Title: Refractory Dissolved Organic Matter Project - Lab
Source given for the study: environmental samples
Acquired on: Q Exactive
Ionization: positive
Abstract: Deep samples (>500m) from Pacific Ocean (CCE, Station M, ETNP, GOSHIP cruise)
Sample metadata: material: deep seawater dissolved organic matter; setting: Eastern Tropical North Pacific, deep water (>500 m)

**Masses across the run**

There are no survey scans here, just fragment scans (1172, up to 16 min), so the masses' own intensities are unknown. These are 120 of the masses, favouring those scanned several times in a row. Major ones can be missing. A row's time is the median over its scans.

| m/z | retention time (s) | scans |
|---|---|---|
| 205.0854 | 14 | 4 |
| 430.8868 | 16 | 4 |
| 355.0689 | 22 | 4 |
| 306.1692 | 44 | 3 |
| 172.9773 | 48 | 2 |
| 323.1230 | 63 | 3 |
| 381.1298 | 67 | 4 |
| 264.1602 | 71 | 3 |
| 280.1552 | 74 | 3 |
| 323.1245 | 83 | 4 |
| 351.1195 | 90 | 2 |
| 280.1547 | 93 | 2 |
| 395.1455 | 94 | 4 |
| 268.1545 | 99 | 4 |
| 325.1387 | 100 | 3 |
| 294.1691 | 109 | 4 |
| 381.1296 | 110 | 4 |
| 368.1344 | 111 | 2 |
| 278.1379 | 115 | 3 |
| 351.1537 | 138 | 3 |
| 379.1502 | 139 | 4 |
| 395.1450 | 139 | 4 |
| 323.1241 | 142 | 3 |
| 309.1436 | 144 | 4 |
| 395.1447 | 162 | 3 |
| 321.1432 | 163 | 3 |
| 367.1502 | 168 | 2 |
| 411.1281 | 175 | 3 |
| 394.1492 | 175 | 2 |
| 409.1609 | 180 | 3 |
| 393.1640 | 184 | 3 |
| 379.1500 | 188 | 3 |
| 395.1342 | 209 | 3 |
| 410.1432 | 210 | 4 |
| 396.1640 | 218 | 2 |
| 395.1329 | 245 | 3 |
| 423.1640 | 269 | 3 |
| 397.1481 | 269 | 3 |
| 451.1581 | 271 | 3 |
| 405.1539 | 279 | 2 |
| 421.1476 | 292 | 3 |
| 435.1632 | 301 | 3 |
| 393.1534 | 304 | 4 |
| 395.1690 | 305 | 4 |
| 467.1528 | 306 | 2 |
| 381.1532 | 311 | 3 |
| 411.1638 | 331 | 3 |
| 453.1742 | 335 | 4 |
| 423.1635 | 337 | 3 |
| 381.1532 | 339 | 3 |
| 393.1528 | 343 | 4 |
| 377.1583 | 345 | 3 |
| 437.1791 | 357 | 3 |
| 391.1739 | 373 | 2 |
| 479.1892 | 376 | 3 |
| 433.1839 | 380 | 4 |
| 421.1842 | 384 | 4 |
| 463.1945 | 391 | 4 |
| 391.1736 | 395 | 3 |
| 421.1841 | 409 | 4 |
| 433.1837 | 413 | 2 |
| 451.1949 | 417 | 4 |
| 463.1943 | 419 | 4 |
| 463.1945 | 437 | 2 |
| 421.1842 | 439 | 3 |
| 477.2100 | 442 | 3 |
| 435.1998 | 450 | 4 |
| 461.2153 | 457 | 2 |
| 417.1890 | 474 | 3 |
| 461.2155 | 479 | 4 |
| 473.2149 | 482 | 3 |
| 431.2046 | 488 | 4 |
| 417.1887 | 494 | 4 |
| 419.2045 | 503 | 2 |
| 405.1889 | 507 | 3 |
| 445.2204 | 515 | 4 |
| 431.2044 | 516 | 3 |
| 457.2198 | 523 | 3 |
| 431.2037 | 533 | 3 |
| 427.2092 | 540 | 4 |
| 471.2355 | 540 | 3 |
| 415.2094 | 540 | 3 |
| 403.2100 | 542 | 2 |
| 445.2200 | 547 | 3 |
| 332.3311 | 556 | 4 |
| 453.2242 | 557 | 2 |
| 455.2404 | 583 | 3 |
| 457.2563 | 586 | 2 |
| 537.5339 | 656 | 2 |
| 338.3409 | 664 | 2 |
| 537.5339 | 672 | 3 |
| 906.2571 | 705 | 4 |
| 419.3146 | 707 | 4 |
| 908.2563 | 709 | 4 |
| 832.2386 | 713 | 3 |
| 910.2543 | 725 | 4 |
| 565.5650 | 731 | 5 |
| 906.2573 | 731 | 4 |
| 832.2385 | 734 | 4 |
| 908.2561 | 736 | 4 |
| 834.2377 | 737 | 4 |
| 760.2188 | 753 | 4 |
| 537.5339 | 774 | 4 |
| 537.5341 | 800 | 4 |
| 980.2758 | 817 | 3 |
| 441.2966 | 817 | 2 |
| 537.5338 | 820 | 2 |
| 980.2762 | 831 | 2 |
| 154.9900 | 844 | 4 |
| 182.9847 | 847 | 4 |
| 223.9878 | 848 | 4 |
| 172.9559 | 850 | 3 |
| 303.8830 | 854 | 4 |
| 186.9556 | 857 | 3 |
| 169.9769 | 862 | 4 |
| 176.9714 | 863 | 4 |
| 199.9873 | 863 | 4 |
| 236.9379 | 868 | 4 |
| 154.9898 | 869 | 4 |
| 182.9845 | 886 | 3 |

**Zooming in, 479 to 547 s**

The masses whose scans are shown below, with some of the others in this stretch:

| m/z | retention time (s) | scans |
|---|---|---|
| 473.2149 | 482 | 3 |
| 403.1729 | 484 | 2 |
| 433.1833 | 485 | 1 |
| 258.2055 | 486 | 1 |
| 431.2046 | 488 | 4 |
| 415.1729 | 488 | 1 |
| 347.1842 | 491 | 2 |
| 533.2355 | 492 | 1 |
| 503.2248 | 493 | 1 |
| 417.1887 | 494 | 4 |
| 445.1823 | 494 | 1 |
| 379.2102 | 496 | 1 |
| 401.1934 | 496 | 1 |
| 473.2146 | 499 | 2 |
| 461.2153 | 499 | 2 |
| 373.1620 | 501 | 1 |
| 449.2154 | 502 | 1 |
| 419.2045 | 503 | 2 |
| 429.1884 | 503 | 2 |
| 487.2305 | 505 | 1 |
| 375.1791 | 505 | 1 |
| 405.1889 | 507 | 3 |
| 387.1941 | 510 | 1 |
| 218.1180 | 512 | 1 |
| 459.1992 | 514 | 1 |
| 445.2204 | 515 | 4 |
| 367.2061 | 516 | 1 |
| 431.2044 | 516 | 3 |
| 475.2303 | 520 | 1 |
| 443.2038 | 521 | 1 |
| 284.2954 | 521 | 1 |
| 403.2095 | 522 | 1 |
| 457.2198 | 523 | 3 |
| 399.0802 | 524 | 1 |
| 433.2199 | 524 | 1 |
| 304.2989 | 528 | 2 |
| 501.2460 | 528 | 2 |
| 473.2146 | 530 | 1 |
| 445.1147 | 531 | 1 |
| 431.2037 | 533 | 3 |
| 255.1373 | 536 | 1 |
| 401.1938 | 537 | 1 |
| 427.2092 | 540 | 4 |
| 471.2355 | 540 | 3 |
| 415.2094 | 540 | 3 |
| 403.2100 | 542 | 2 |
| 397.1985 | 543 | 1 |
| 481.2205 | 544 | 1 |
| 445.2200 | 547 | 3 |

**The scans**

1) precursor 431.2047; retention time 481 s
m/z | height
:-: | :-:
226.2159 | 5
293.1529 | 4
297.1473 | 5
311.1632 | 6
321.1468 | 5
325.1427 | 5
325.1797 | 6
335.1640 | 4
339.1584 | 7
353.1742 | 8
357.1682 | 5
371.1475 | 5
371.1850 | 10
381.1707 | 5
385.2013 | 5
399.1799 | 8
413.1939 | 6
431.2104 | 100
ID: Ranked ion formulas (unconfirmed): C24H31O7+, score 0.90. If right, neutral C24H30O7, [M+H]+. Assuming C24H31O7+: fragments: 413.1939 C24H29O6+, 399.1799 C23H27O6+, 371.1850 C22H27O5+, 371.1475 C21H23O6+, 357.1682 C21H25O5+, 353.1742 C22H25O4+, 339.1584 C21H23O4+, 335.1640 C22H23O3+, 325.1797 C21H25O3+, 325.1427 C20H21O4+, 321.1468 C21H21O3+, 311.1632 C20H23O3+, 297.1473 C19H21O3+, 293.1529 C20H21O2+. Neutral losses: H2O to 413.1939.

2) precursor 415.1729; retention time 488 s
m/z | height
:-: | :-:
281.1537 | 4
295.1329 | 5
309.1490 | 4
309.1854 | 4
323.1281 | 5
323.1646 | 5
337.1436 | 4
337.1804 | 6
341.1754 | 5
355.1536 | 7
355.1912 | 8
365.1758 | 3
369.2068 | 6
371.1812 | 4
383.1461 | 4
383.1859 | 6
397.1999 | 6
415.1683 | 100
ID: Neutral losses: CH4O to 383.1461, CO2 to 371.1812.

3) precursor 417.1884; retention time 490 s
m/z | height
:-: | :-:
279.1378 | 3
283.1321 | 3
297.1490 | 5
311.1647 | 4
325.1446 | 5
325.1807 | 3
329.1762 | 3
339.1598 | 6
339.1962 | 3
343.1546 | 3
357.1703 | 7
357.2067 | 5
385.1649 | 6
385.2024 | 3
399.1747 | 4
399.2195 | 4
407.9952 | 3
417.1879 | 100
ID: Ion formula probably C23H29O7+. Possibly formed in the source.

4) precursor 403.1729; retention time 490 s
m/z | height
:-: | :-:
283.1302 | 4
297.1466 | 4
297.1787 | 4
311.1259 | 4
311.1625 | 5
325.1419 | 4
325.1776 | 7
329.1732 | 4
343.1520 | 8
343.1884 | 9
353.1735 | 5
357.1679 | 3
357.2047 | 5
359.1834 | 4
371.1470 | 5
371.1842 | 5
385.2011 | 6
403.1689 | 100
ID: Ranked ion formulas (unconfirmed): C22H27O7+, score 0.59. If right, neutral C22H26O7, [M+H]+. Assuming C22H27O7+: fragment formulas: 371.1470 C21H23O6+, 359.1834 C21H27O5+, 357.1679 C21H25O5+, 343.1520 C20H23O5+, 329.1732 C20H25O4+, 325.1776 C21H25O3+, 325.1419 C20H21O4+, 311.1625 C20H23O3+, 311.1259 C19H19O4+, 297.1466 C19H21O3+. Neutral losses: CH4O to 371.1470, CO2 to 359.1834, CH2O2 to 357.1679, C2H4O2 to 343.1520.

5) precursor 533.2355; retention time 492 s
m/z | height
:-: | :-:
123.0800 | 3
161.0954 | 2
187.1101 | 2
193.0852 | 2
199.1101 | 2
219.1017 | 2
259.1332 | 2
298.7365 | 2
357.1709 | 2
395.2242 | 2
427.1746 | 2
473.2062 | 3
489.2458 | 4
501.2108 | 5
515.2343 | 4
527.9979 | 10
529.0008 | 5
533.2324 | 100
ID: Composition C26H38NaO10+; not identified further. This scan alone may not settle the call.

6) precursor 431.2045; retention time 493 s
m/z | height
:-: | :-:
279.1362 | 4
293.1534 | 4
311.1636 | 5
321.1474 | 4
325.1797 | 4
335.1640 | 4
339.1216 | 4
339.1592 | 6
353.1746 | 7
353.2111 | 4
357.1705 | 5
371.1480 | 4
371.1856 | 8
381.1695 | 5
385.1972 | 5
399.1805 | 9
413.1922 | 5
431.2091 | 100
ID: Neutral losses: H2O to 413.1922, CH2O2 to 385.1972.

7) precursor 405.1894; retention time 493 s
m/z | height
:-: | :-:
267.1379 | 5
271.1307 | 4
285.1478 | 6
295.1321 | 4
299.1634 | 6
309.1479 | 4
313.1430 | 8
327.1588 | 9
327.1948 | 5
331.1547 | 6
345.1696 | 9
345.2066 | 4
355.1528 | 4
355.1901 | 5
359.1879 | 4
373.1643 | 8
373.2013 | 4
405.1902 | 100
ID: C22H29O7+; most likely C22H28O7 as [M+H]+. No structure assigned.
Peak assignments: 405.1902 C22H29O7+ precursor; 373.1643 C21H25O6+ (loss of CH4O); 355.1528 C21H23O5+; 345.1696 C20H25O5+ (loss of C2H4O2); 327.1948 C21H27O3+ (loss of CH2O4); 327.1588 C20H23O4+ (loss of C2H6O3); 313.1430 C19H21O4+ (loss of C3H8O3); 309.1479 C20H21O3+; 299.1634 C19H23O3+; 295.1321 C19H19O3+; 285.1478 C18H21O3+; 271.1307 C17H19O3+; 267.1379 C18H19O2+

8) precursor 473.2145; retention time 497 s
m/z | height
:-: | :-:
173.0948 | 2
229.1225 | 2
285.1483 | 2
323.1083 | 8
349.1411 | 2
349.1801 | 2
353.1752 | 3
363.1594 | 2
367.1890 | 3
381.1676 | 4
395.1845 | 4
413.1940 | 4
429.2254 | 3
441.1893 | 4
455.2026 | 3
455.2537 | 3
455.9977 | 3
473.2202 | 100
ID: Neutral losses: H2O to 455.2026, C2H4O2 to 413.1940.

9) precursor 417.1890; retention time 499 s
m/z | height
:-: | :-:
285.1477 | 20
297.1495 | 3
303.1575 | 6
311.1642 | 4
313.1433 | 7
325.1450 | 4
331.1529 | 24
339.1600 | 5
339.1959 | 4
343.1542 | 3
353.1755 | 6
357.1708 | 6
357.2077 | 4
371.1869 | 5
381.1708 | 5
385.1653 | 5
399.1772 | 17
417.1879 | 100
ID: Neutral losses: H2O to 399.1772.

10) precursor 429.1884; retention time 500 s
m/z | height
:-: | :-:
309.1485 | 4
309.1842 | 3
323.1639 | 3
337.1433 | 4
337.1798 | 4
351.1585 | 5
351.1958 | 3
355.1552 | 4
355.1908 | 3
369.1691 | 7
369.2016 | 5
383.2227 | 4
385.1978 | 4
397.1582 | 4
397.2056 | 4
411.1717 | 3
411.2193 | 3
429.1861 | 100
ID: Ranked ion formulas (unconfirmed): C22H30NaO7+, score 0.09. Neutral losses: CO2 to 385.1978.

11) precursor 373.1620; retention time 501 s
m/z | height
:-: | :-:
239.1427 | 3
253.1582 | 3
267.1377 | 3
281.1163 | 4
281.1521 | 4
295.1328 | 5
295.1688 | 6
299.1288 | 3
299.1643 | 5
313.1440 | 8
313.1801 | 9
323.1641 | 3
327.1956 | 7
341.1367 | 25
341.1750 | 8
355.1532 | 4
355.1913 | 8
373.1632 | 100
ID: Ion formula probably C21H25O6+. Possibly formed in the source.
Peak assignments: 373.1632 C21H25O6+ precursor; 355.1532 C21H23O5+ (loss of H2O); 341.1367 C20H21O5+ (loss of CH4O); 295.1688 C20H23O2+ (loss of CH2O4); 295.1328 C19H19O3+ (loss of C2H6O3); 281.1521 C19H21O2+ (loss of C2H4O4); 281.1163 C18H17O3+ (loss of C3H8O3); 267.1377 C18H19O2+; 253.1582 C18H21O+; 239.1427 C17H19O+

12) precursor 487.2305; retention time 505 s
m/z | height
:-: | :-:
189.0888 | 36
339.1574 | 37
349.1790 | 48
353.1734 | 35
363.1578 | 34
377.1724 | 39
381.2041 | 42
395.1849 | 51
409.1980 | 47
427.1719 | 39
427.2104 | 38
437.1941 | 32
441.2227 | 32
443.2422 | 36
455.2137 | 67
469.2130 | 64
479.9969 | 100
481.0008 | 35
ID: Neutral losses: CH2O2 to 441.2227.

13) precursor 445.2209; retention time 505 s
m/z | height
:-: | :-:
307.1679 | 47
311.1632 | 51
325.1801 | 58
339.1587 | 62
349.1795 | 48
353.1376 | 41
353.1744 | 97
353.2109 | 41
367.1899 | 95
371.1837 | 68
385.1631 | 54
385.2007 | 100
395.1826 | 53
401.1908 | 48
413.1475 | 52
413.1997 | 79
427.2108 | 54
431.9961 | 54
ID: Composition C25H33O7+; not identified further. This scan alone may not settle the call.
Peak assignments: 427.2108 C25H31O6+ (loss of H2O); 395.1826 C24H27O5+; 385.2007 C23H29O5+ (loss of C2H4O2); 385.1631 C22H25O6+ (loss of C3H8O); 371.1837 C22H27O5+ (loss of C3H6O2); 367.1899 C23H27O4+ (loss of C2H6O3); 353.2109 C23H29O3+ (loss of C2H4O4); 353.1744 C22H25O4+ (loss of C3H8O3); 349.1795 C23H25O3+; 339.1587 C21H23O4+; 311.1632 C20H23O3+; 307.1679 C21H23O2+

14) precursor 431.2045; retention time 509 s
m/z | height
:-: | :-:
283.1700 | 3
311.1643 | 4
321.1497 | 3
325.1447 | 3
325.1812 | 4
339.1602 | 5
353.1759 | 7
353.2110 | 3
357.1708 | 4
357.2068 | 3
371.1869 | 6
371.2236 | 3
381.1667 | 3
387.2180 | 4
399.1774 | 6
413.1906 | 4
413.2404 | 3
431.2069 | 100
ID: Composition C24H31O7+; not identified further. This scan alone may not settle the call.

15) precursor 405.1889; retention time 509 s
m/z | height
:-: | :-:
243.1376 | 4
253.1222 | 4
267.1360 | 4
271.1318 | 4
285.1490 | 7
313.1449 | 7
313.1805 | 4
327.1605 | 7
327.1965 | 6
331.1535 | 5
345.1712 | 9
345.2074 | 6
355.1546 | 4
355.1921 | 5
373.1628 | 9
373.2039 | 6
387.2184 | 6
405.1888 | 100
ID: Ion formula probably C22H29O7+. This scan alone may not settle the call.

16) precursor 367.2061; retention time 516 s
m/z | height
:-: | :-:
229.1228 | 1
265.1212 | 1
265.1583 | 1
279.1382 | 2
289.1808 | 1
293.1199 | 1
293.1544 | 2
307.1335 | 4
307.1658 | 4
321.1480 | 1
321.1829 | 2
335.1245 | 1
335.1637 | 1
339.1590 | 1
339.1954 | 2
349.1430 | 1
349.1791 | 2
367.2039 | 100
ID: No annotation.

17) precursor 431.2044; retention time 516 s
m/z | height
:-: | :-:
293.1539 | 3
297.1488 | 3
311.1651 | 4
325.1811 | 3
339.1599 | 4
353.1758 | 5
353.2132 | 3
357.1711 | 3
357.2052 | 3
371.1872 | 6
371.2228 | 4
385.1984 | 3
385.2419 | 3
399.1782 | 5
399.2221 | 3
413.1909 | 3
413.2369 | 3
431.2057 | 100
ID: Ion formula probably C24H31O7+. This scan alone may not settle the call.

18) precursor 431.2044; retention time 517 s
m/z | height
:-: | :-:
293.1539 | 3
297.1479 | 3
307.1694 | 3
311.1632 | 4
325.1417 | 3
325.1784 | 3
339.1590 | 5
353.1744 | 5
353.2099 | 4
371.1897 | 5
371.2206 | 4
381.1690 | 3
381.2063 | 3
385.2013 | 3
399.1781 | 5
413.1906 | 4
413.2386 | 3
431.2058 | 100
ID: Ion formula probably C24H31O7+. This scan alone may not settle the call.
Peak assignments: 431.2058 C24H31O7+ precursor; 399.1781 C23H27O6+ (loss of CH4O); 381.1690 C23H25O5+; 353.2099 C23H29O3+ (loss of CH2O4); 353.1744 C22H25O4+ (loss of C2H6O3); 339.1590 C21H23O4+ (loss of C3H8O3); 325.1784 C21H25O3+; 325.1417 C20H21O4+; 311.1632 C20H23O3+; 297.1479 C19H21O3+

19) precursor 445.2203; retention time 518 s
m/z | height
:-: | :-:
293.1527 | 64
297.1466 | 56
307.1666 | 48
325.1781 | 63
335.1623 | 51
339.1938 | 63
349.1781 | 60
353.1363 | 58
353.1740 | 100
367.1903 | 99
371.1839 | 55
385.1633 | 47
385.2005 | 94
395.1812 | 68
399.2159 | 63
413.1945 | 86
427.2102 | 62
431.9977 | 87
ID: Composition C25H33O7+; not identified further. This scan alone may not settle the call.
Peak assignments: 427.2102 C25H31O6+ (loss of H2O); 413.1945 C24H29O6+ (loss of CH4O); 399.2159 C24H31O5+ (loss of CH2O2); 385.2005 C23H29O5+ (loss of C2H4O2); 385.1633 C22H25O6+ (loss of C3H8O); 371.1839 C22H27O5+ (loss of C3H6O2); 367.1903 C23H27O4+ (loss of C2H6O3); 353.1740 C22H25O4+ (loss of C3H8O3); 349.1781 C23H25O3+; 339.1938 C22H27O3+; 335.1623 C22H23O3+; 325.1781 C21H25O3+; 297.1466 C19H21O3+; 293.1527 C20H21O2+

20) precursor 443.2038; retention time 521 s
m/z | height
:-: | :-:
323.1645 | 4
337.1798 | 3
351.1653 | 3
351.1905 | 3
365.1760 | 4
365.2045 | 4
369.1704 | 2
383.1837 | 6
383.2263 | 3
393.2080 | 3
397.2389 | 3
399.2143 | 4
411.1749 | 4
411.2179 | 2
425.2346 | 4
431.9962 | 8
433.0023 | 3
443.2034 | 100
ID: Ion formula probably C25H31O7+. Possibly formed in the source.

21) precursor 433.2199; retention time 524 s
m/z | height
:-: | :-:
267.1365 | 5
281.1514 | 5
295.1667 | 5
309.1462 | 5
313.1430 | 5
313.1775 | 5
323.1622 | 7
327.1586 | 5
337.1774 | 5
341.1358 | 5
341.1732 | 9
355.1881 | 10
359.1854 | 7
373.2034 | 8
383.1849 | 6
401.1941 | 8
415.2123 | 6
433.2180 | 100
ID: Ion formula probably C24H33O7+. This scan alone may not settle the call.
Peak assignments: 433.2180 C24H33O7+ precursor; 401.1941 C23H29O6+ (loss of CH4O); 383.1849 C23H27O5+; 355.1881 C22H27O4+ (loss of C2H6O3); 341.1732 C21H25O4+ (loss of C3H8O3); 337.1774 C22H25O3+; 327.1586 C20H23O4+; 323.1622 C21H23O3+; 313.1775 C20H25O3+; 313.1430 C19H21O4+; 295.1667 C20H23O2+; 281.1514 C19H21O2+; 267.1365 C18H19O2+

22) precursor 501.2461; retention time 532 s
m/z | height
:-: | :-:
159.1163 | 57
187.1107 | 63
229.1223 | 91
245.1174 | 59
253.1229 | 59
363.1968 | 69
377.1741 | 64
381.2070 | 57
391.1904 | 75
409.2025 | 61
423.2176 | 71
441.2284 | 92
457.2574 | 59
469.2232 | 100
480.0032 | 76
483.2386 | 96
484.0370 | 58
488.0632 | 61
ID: Ion formula probably C28H37O8+. This scan alone may not settle the call.

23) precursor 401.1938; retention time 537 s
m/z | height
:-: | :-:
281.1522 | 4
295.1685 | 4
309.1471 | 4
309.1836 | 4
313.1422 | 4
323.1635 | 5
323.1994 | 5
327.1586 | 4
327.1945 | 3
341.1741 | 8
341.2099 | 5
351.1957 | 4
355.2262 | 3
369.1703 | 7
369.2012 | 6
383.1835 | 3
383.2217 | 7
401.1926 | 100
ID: Neutral losses: H2O to 383.1835.

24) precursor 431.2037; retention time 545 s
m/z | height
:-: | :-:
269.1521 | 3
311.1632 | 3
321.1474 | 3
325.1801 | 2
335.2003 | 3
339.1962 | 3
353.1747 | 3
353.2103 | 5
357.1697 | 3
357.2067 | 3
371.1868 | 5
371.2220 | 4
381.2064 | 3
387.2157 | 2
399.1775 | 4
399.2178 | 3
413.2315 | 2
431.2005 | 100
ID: Ion formula probably C22H32NaO7+.

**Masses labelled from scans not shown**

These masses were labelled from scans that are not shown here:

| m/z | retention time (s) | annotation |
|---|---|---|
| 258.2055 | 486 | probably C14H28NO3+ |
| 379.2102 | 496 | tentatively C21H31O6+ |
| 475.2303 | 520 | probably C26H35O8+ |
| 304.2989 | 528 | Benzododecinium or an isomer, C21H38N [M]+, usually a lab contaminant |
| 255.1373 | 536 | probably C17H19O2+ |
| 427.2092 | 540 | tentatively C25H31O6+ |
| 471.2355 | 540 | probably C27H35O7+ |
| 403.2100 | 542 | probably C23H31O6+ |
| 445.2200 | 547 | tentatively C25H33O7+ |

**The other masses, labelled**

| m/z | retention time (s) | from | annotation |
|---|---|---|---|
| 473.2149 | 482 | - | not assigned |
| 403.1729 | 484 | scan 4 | not assigned |
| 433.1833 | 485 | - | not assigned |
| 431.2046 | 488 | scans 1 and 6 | not assigned |
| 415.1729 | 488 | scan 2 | not assigned |
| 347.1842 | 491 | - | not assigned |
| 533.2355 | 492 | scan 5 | probably C26H38NaO10+ |
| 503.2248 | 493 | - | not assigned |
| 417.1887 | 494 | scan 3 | tentatively C23H29O7+ |
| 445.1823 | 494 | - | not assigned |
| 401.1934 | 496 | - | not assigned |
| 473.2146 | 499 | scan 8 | not assigned |
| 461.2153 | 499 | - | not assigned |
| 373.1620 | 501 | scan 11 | tentatively C21H25O6+ |
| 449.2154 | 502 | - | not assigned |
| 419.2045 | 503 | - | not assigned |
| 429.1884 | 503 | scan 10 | not assigned |
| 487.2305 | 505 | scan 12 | not assigned |
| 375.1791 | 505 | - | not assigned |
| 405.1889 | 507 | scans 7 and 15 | probably C22H28O7 [M+H]+ |
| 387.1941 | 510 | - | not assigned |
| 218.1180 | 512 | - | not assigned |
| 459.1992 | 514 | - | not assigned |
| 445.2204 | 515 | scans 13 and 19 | probably C25H33O7+ |
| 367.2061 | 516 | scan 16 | not assigned |
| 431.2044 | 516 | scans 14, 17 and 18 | probably C24H31O7+ |
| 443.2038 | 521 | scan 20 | tentatively C25H31O7+ |
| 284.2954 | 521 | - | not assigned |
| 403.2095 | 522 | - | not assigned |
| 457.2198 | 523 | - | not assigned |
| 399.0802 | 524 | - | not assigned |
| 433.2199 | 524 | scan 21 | tentatively C24H33O7+ |
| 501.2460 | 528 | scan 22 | tentatively C28H37O8+ |
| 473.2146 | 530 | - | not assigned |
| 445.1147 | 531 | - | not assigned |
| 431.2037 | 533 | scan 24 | tentatively C22H32NaO7+ |
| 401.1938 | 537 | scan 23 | not assigned |
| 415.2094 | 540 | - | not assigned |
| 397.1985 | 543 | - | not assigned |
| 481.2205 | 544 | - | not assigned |